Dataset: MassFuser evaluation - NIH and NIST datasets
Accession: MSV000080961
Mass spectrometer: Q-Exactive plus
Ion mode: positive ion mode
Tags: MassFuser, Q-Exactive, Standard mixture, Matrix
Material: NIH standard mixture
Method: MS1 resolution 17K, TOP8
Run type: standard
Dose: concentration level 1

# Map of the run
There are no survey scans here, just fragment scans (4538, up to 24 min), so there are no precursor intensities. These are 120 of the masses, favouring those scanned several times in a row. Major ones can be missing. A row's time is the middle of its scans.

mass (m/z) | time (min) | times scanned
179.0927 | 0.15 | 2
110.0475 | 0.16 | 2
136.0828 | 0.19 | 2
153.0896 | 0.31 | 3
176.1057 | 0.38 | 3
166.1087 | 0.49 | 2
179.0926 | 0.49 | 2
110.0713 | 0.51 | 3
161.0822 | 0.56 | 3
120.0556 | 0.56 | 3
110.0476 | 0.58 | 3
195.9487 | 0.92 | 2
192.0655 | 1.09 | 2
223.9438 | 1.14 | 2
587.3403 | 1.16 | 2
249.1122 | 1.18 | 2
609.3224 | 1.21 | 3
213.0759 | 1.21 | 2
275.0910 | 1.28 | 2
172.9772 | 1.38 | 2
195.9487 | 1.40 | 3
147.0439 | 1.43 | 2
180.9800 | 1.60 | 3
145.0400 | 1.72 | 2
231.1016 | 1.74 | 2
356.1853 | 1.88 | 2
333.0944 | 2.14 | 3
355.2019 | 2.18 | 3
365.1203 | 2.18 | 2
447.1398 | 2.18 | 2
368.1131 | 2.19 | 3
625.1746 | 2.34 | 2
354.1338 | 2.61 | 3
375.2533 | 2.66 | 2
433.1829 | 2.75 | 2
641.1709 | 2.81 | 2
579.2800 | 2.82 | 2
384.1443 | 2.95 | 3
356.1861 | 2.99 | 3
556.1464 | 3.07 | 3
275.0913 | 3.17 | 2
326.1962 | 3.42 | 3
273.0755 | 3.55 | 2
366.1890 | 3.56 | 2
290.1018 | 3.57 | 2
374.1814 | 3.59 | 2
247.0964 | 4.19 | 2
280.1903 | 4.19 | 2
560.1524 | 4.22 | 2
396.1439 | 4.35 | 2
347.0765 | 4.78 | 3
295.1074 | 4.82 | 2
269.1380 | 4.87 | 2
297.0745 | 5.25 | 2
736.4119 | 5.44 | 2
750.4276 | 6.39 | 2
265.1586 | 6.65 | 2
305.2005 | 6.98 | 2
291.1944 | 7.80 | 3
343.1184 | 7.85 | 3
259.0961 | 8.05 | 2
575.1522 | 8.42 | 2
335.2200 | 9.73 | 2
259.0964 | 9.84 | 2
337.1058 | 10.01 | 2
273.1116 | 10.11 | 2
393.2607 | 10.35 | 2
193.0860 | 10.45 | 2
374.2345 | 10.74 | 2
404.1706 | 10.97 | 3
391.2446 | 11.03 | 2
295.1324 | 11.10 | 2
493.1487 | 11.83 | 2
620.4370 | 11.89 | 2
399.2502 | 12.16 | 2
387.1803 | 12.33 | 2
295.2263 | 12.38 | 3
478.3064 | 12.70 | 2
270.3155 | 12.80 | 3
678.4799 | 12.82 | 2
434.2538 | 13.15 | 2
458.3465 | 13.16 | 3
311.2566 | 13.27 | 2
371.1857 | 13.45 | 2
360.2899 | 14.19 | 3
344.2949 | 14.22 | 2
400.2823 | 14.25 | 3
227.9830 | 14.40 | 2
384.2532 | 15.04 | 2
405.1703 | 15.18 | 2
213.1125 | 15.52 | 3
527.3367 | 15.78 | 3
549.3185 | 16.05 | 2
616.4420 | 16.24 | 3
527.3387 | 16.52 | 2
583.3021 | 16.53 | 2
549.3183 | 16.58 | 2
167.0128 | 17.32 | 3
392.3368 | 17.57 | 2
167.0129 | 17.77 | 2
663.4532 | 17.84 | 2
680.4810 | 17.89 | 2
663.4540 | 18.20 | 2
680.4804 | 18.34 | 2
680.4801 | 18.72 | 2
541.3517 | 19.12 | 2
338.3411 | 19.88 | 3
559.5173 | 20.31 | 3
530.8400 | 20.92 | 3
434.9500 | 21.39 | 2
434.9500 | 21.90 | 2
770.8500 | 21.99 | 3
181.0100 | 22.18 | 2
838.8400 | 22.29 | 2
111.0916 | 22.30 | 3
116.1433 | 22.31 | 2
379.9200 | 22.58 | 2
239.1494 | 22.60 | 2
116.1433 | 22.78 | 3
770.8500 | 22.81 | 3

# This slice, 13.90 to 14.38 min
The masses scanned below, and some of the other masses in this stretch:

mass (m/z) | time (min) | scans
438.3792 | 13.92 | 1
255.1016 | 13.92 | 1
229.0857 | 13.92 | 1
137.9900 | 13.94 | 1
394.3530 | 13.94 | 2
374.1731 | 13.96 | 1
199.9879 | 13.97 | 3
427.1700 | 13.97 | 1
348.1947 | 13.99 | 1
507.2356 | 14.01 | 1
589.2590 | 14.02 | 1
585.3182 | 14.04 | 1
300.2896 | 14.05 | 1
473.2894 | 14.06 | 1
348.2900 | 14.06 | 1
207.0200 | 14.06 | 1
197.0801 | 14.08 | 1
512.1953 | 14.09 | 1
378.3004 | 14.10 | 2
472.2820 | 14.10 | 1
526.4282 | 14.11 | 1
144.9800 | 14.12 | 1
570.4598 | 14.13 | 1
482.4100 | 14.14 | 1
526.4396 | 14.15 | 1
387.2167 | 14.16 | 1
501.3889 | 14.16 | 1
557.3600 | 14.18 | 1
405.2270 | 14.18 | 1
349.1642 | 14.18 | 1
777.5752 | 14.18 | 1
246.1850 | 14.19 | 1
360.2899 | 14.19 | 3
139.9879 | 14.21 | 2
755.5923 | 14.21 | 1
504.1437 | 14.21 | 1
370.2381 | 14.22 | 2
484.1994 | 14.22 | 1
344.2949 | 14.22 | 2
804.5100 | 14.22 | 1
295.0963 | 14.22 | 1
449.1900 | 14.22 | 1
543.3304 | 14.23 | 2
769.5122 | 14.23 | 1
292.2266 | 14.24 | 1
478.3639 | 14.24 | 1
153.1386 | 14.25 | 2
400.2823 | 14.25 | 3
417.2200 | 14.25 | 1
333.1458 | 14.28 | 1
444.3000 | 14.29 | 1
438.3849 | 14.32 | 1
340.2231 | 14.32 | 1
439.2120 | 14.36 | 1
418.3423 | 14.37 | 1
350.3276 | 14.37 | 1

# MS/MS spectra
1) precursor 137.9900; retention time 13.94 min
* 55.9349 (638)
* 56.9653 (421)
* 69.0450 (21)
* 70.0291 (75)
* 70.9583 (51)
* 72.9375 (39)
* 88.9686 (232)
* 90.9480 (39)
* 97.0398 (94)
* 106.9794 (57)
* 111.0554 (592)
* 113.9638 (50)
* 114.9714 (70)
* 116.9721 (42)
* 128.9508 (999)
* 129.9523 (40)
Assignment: Likely inorganic or metal-containing ion.

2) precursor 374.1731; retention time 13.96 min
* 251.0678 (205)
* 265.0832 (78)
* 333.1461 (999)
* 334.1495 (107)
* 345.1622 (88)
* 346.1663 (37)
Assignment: Ion formula probably C22H25NNaO3+. This ion alone may not settle the call.
Peak formulas, by exact mass: m/z 333.1461 C20H22NaO3+ (C2H3N lost); m/z 265.0832 C15H14NaO3+; m/z 251.0678 C14H12NaO3+

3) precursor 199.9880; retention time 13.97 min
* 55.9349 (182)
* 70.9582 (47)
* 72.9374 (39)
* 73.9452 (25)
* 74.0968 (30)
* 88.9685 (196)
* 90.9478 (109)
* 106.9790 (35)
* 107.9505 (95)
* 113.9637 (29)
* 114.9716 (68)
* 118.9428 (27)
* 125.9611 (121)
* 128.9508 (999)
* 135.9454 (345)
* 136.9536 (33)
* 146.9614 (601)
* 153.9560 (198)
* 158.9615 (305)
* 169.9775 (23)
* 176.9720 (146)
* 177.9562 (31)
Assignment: Likely inorganic or metal-containing ion.

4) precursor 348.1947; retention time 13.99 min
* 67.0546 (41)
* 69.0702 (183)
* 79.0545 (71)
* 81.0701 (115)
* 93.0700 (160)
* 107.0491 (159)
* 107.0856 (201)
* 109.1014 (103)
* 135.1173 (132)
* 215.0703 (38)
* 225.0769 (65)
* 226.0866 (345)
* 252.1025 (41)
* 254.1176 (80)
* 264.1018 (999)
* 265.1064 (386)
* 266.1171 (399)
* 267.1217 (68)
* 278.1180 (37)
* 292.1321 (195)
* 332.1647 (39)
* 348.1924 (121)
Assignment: Tentatively Mahanine, CC(C)=CCCC1(C)C=Cc2c(c(C)cc3c2[nH]c2cc(O)ccc23)O1 or a related isomer (C23H25NO2, [M+H]+). Class: Indoles and derivatives.
Chance of each structure for C23H25NO2 [M+H]+: Mahanine, CC(C)=CCCC1(C)C=Cc2c(c(C)cc3c2[nH]c2cc(O)ccc23)O1, p=0.16; Pyrafoline D, CC(C)=CCCC1(C)C=Cc2c(ccc3c2[nH]c2cc(O)c(C)cc23)O1, p=0.06; none of these, p=0.78
Peak formulas, by exact mass: m/z 348.1924 precursor; m/z 292.1321 C19H18NO2+ (C4H8 lost); m/z 266.1171 C17H16NO2+ (C6H10 lost); m/z 264.1018 C17H14NO2+ (C6H12 lost); m/z 254.1176 C16H16NO2+ (C7H10 lost); m/z 252.1025 C16H14NO2+ (C7H12 lost); m/z 226.0866 C14H12NO2+; m/z 135.1173 C10H15+; m/z 109.1014 C8H13+; m/z 107.0856 C8H11+; m/z 107.0491 C7H7O+; m/z 93.0700 C7H9+; m/z 81.0701 C6H9+; m/z 79.0545 C6H7+; m/z 69.0702 C5H9+; m/z 67.0546 C5H7+

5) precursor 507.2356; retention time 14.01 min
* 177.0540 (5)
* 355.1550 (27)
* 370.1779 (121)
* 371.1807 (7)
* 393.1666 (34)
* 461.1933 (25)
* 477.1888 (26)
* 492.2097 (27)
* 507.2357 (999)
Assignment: Ion formula probably C28H36NaO7+.
Chance of each structure for C28H36O7 [M+Na]+: Negsehisandrin G, CC=C(C)C(=O)Oc1c(OC)c(OC)cc2c1-c1c(cc(OC)c(OC)c1OC)CC(C)C(C)C2, p=0.21; CC=C(C=O)COc1c(OC)c(OC)cc2c1-c1c(cc(OC)c(OC)c1OC)CC(C)C(C)C2 (in silico), p=0.03; none of these, p=0.76
Peak formulas, by exact mass: m/z 507.2357 precursor; m/z 492.2097 C27H33NaO7+•; m/z 477.1888 C26H30NaO7+ (C2H6 lost); m/z 461.1933 C26H30NaO6+ (C2H6O lost); m/z 393.1666 C22H26NaO5+; m/z 370.1779 C22H26O5+•; m/z 355.1550 C21H23O5+; m/z 177.0540 C10H9O3+

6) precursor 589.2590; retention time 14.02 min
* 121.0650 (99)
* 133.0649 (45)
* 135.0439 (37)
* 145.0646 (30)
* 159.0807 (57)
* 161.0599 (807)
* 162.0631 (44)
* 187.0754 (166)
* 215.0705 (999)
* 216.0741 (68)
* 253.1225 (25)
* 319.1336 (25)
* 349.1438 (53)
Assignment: Tentative formulas, best first: C38H37O6+, score 0.54; C26H41N2O13+, score 0.12. Top candidate: [M+H]+ of C38H36O6. Under C38H37O6+: peaks explained: 349.1438 C22H21O4+, 215.0705 C13H11O3+, 187.0754 C12H11O2+, 161.0599 C10H9O2+, 159.0807 C11H11O+, 133.0649 C9H9O+, 121.0650 C8H9O+.

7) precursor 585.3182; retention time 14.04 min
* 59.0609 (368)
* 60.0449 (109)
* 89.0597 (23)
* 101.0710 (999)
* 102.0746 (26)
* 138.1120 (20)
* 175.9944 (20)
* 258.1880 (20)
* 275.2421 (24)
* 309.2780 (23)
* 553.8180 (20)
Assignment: Low-mass fragments fit 101.0710 C4H9N2O+, 60.0449 C2H6NO+, 59.0609 C2H7N2+. Tentative formulas, best first: C32H45N2O8+, score 0.11.

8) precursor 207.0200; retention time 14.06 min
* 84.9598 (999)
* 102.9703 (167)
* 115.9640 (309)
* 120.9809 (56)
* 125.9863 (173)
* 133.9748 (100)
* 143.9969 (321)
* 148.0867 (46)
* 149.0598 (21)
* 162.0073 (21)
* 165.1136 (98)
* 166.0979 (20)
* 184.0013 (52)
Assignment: Reads as calcium adduct ion (CaC8H9NO3+).

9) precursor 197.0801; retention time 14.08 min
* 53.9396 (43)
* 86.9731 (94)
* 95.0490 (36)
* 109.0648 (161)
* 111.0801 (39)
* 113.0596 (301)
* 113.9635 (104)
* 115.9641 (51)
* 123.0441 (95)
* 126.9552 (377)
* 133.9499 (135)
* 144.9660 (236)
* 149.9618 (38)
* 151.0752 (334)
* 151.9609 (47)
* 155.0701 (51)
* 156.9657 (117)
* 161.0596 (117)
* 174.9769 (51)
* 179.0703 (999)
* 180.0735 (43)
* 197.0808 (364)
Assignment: Neutral losses: H2O to 179.0703, 2 H2O to 161.0596, CH2O2 to 151.0752. Low-mass fragments fit 123.0441 C7H7O2+, 113.0596 C6H9O2+, 109.0648 C7H9O+.

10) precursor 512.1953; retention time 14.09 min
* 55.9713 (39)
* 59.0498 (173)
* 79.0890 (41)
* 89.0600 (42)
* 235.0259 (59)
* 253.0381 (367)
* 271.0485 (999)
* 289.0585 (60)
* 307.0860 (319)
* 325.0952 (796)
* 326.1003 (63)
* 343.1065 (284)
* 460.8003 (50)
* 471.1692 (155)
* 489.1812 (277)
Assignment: Low-mass fragments fit 59.0498 C3H7O+. Tentative formulas, best first: C24H34NO9S+, score 0.50.

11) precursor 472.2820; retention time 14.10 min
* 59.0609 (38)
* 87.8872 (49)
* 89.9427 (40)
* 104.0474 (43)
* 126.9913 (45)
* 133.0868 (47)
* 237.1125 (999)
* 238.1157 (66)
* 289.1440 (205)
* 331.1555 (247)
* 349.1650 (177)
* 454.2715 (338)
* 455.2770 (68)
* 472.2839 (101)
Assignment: Neutral losses: H2O to 454.2715. Tentative formulas, best first: C26H38N3O5+, score 0.10.

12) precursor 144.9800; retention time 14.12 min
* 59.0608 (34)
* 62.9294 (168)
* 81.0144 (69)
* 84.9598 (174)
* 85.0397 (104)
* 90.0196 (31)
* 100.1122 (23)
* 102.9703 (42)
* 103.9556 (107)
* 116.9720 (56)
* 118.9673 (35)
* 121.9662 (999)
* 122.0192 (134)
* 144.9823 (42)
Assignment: Likely inorganic or metal-containing ion.

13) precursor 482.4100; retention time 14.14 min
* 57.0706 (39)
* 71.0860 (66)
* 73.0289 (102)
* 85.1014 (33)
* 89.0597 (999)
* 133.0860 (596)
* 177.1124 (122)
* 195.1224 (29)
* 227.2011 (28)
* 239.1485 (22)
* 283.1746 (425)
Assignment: Low-mass fragments fit 133.0860 C6H13O3+, 89.0597 C4H9O2+, 73.0289 C3H5O2+, 71.0860 C5H11+. Often a marker: 133.0860 (polyethylene glycol unit), 89.0597 (polyethylene glycol unit); isomers are possible.

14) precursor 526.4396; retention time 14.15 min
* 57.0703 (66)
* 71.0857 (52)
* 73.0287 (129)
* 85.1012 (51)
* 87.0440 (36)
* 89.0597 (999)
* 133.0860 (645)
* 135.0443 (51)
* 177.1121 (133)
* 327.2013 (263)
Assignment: Low-mass fragments fit 133.0860 C6H13O3+, 89.0597 C4H9O2+, 85.1012 C6H13+, 73.0287 C3H5O2+, 71.0857 C5H11+, 57.0703 C4H9+. Often a marker: 133.0860 (polyethylene glycol unit), 89.0597 (polyethylene glycol unit); isomers are possible.

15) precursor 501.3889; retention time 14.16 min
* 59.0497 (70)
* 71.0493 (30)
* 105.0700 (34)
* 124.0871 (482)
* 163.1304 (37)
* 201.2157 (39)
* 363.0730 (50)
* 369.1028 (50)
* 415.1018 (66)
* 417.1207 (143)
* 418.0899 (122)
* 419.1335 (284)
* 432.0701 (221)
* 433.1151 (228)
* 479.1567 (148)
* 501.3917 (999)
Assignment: Low-mass fragments fit 124.0871 C6H10N3+, 105.0700 C8H9+, 71.0493 C4H7O+, 59.0497 C3H7O+.

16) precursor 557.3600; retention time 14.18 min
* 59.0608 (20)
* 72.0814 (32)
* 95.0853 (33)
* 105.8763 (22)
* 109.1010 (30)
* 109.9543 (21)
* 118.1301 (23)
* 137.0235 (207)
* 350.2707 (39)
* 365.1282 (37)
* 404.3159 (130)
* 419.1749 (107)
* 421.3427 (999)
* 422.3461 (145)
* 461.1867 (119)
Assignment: Tentative formulas, best first: C32H49N2O6+, score 0.10.

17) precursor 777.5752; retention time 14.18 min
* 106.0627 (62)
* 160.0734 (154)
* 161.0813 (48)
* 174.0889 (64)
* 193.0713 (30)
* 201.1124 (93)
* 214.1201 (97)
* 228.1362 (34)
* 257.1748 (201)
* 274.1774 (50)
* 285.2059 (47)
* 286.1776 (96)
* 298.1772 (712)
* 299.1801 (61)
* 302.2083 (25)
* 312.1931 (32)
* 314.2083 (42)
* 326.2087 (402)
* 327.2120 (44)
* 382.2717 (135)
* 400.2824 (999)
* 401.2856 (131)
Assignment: Tentatively the lipid FA 18:3;O2 amide of piperidine (C23H39NO3, [2M+Na]+). This ion alone may not settle the call.
Peak formulas, by exact mass: m/z 400.2824 C23H39NNaO3+; m/z 382.2717 C23H37NNaO2+; m/z 326.2087 C19H29NNaO2+; m/z 314.2083 C18H29NNaO2+; m/z 298.1772 C17H25NNaO2+; m/z 286.1776 C16H25NNaO2+; m/z 285.2059 C16H29O4+; m/z 274.1774 C15H25NNaO2+; m/z 257.1748 C14H25O4+; m/z 214.1201 C12H17NNaO+; m/z 201.1124 C10H17O4+; m/z 174.0889 C9H13NNaO+; m/z 161.0813 C7H13O4+; m/z 160.0734 C8H11NNaO+; m/z 106.0627 C5H9NNa+

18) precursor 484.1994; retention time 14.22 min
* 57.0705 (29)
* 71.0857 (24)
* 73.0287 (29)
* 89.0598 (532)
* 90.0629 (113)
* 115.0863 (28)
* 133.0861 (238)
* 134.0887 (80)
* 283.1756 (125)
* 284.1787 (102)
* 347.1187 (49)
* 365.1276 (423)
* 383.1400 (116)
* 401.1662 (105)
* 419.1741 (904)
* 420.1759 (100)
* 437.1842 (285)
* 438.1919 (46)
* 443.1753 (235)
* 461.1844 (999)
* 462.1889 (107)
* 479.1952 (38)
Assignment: Low-mass fragments fit 133.0861 C6H13O3+, 89.0598 C4H9O2+. Often a marker: 133.0861 (polyethylene glycol unit), 89.0598 (polyethylene glycol unit); isomers are possible.

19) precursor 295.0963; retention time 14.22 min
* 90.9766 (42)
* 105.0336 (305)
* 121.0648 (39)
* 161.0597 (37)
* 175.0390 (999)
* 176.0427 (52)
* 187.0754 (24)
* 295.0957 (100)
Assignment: Ion C18H15O4+, likely [M+H]+ of C18H14O4; structure open. Class: Linear 1,3-diarylpropanoids.
Peak formulas, by exact mass: m/z 295.0957 precursor; m/z 175.0390 C10H7O3+; m/z 105.0336 C7H5O+

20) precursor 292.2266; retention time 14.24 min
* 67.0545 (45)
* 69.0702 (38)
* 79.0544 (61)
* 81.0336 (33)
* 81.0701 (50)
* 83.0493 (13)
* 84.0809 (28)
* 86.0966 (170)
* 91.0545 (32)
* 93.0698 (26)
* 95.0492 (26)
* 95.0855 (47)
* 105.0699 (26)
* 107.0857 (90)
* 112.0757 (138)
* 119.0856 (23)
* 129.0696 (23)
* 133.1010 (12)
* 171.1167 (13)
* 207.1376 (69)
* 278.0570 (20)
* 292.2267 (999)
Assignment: Ion formula probably C18H30NO2+.
Peak formulas, by exact mass: m/z 292.2267 precursor; m/z 207.1376 C13H19O2+ (C5H11N lost); m/z 133.1010 C10H13+; m/z 129.0696 C10H9+; m/z 119.0856 C9H11+; m/z 112.0757 C6H10NO+; m/z 107.0857 C8H11+; m/z 105.0699 C8H9+; m/z 95.0855 C7H11+; m/z 95.0492 C6H7O+; m/z 93.0698 C7H9+; m/z 91.0545 C7H7+; m/z 86.0966 C5H12N+; m/z 84.0809 C5H10N+; m/z 83.0493 C5H7O+; m/z 81.0701 C6H9+; m/z 81.0336 C5H5O+; m/z 79.0544 C6H7+; m/z 69.0702 C5H9+; m/z 67.0545 C5H7+

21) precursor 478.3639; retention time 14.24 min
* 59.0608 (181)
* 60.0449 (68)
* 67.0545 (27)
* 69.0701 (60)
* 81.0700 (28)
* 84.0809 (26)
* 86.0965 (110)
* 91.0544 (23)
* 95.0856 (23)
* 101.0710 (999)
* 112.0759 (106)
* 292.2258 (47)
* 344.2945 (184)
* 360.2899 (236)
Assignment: Low-mass fragments fit 112.0759 C6H10NO+, 101.0710 C4H9N2O+, 86.0965 C5H12N+, 69.0701 C5H9+, 60.0449 C2H6NO+, 59.0608 C2H7N2+. Tentative formulas, best first: C27H48N3O4+, score 0.42.

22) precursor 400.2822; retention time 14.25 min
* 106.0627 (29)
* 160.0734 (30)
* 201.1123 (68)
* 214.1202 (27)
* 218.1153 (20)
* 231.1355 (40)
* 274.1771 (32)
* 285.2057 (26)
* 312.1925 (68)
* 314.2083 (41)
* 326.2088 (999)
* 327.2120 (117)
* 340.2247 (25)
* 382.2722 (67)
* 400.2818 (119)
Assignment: Appears at about the same time as scan 17, and together they fit one molecule, C23H39NO3, as [2M+Na]+ there and [M+Na]+ here. Tentatively the lipid FA 18:3;O2 amide of piperidine (C23H39NO3, [M+Na]+). This ion alone may not settle the call.
Peak formulas, by exact mass: m/z 400.2818 precursor; m/z 382.2722 C23H37NNaO2+ (H2O lost); m/z 326.2088 C19H29NNaO2+ (C4H10O lost); m/z 314.2083 C18H29NNaO2+ (C5H10O lost); m/z 312.1925 C18H27NNaO2+ (C5H12O lost); m/z 231.1355 C13H20NaO2+

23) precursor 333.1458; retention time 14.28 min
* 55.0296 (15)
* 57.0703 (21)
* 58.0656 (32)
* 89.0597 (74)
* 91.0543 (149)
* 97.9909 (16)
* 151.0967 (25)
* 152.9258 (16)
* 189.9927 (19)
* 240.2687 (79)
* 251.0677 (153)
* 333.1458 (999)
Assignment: [M+Na]+ of C20H22O3; best candidate, uncertain: C=CC1(C)CC(C=C(C)C)Oc2c1c(=O)oc1cccc(C)c21. This scan alone may not settle the call.
Chance of each structure for C20H22O3 [M+Na]+: C=CC1(C)CC(C=C(C)C)Oc2c1c(=O)oc1cccc(C)c21, p=0.67; C=CC1(CCC=C(C)C)COc2c1c(=O)oc1cccc(C)c21, p=0.05; none of these, p=0.28
Peak formulas, by exact mass: m/z 333.1458 precursor; m/z 251.0677 C14H12NaO3+ (C6H10 lost); m/z 91.0543 C7H7+; m/z 57.0703 C4H9+

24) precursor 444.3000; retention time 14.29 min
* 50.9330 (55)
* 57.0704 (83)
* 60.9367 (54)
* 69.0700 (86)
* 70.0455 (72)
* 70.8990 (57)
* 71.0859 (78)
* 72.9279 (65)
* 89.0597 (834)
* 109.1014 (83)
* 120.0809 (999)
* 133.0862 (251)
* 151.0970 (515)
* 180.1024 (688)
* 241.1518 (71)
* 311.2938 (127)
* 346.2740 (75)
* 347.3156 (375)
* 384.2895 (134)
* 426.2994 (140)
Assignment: Ion formula probably C20H46NO7S+. Class: Organic sulfuric acids and derivatives. This scan alone may not settle the call.
Peak formulas, by exact mass: m/z 347.3156 C20H43O4+ (H3NO3S lost); m/z 180.1024 C10H14NO2+; m/z 151.0970 C6H15O4+; m/z 133.0862 C6H13O3+; m/z 109.1014 C8H13+; m/z 89.0597 C4H9O2+; m/z 71.0859 C5H11+; m/z 69.0700 C5H9+; m/z 57.0704 C4H9+

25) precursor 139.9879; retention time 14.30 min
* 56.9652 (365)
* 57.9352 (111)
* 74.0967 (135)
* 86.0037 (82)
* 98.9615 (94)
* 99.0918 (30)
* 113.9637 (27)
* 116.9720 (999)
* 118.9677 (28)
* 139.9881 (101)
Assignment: Likely inorganic or metal-containing ion.

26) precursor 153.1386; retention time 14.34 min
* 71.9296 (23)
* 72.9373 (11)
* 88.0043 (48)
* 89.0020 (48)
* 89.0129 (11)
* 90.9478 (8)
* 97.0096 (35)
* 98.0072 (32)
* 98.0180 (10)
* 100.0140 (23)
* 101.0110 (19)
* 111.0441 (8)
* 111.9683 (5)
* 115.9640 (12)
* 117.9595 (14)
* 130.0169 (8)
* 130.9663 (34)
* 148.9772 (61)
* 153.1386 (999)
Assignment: Ion formula probably C9H17N2+. This ion alone may not settle the call.

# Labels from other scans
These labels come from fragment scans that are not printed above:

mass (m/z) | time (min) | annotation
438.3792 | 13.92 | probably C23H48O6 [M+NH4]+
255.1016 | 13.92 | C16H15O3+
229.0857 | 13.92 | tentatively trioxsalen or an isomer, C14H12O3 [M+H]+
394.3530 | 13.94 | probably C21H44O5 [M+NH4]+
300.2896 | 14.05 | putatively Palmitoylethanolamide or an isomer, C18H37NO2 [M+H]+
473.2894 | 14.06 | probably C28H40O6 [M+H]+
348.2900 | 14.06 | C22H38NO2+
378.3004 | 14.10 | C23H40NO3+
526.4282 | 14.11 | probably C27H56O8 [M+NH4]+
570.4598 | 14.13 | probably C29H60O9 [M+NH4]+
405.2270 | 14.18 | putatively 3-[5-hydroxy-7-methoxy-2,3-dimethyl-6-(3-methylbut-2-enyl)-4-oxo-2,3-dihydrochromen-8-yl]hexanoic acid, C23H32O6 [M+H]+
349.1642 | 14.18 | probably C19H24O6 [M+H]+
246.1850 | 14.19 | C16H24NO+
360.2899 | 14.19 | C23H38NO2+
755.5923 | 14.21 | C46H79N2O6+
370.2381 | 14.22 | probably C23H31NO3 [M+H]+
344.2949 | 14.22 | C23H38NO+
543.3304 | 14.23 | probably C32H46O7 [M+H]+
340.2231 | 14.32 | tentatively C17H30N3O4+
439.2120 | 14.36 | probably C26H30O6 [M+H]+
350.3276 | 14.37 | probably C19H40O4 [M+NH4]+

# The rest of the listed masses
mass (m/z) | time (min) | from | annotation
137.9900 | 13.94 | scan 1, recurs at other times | probably an inorganic or metal-containing ion (perhaps background, or a peak's tail)
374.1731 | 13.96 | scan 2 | tentatively C22H25NNaO3+
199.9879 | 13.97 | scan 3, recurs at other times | probably an inorganic or metal-containing ion (perhaps background, or a peak's tail)
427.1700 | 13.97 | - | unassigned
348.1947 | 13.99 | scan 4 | tentatively Mahanine or an isomer, C23H25NO2 [M+H]+
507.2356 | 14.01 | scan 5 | tentatively C28H36NaO7+
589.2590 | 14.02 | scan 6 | unassigned
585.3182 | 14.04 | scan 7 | unassigned
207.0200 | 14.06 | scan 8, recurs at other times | probably a calcium adduct ion (perhaps background, or a peak's tail)
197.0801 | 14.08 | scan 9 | unassigned
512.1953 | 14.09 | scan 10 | unassigned
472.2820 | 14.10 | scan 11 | unassigned
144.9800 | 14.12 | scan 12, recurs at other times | probably an inorganic or metal-containing ion (perhaps background, or a peak's tail)
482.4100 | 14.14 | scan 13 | unassigned
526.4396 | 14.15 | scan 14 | unassigned
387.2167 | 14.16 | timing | probably [M+H-H2O]+ of the molecule that gives 405.2270 (C23H32O6)
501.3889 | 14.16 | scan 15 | unassigned
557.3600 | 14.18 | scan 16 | unassigned
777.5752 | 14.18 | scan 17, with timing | probably [2M+Na]+ of the molecule that gives 400.2823 (tentatively FA 18:3;O2 amide of piperidine)
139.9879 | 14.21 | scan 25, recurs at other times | probably an inorganic or metal-containing ion (perhaps background, or a peak's tail)
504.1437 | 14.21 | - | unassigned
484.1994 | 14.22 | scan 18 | unassigned
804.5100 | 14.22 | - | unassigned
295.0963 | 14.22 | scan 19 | probably C18H14O4 [M+H]+
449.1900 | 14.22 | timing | probably [M+2Na-H]+ of the molecule that gives 405.2270 (C23H32O6)
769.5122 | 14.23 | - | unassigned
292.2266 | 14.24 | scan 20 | tentatively C18H30NO2+
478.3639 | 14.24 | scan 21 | unassigned
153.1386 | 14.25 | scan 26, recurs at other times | tentatively C9H17N2+ (perhaps background, or a peak's tail)
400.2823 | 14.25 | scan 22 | tentatively FA 18:3;O2 amide of piperidine, C23H39NO3 [M+Na]+
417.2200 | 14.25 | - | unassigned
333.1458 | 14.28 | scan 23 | tentatively C=CC1(C)CC(C=C(C)C)Oc2c1c(=O)oc1cccc(C)c21, C20H22O3 [M+Na]+
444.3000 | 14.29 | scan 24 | tentatively C20H46NO7S+
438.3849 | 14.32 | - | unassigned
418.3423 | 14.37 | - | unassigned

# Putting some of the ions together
- At 14.18 min, 3 masses probably come from one molecule, putatively 3-[5-hydroxy-7-methoxy-2,3-dimethyl-6-(3-methylbut-2-enyl)-4-oxo-2,3-dihydrochromen-8-yl]hexanoic acid (C23H32O6): 405.2270 [M+H]+, 387.2167 [M+H-H2O]+ and 449.1900 [M+2Na-H]+.
- At 14.25 min, 2 masses probably come from one molecule, tentatively FA 18:3;O2 amide of piperidine (C23H39NO3): 400.2823 [M+Na]+ and 777.5752 [2M+Na]+.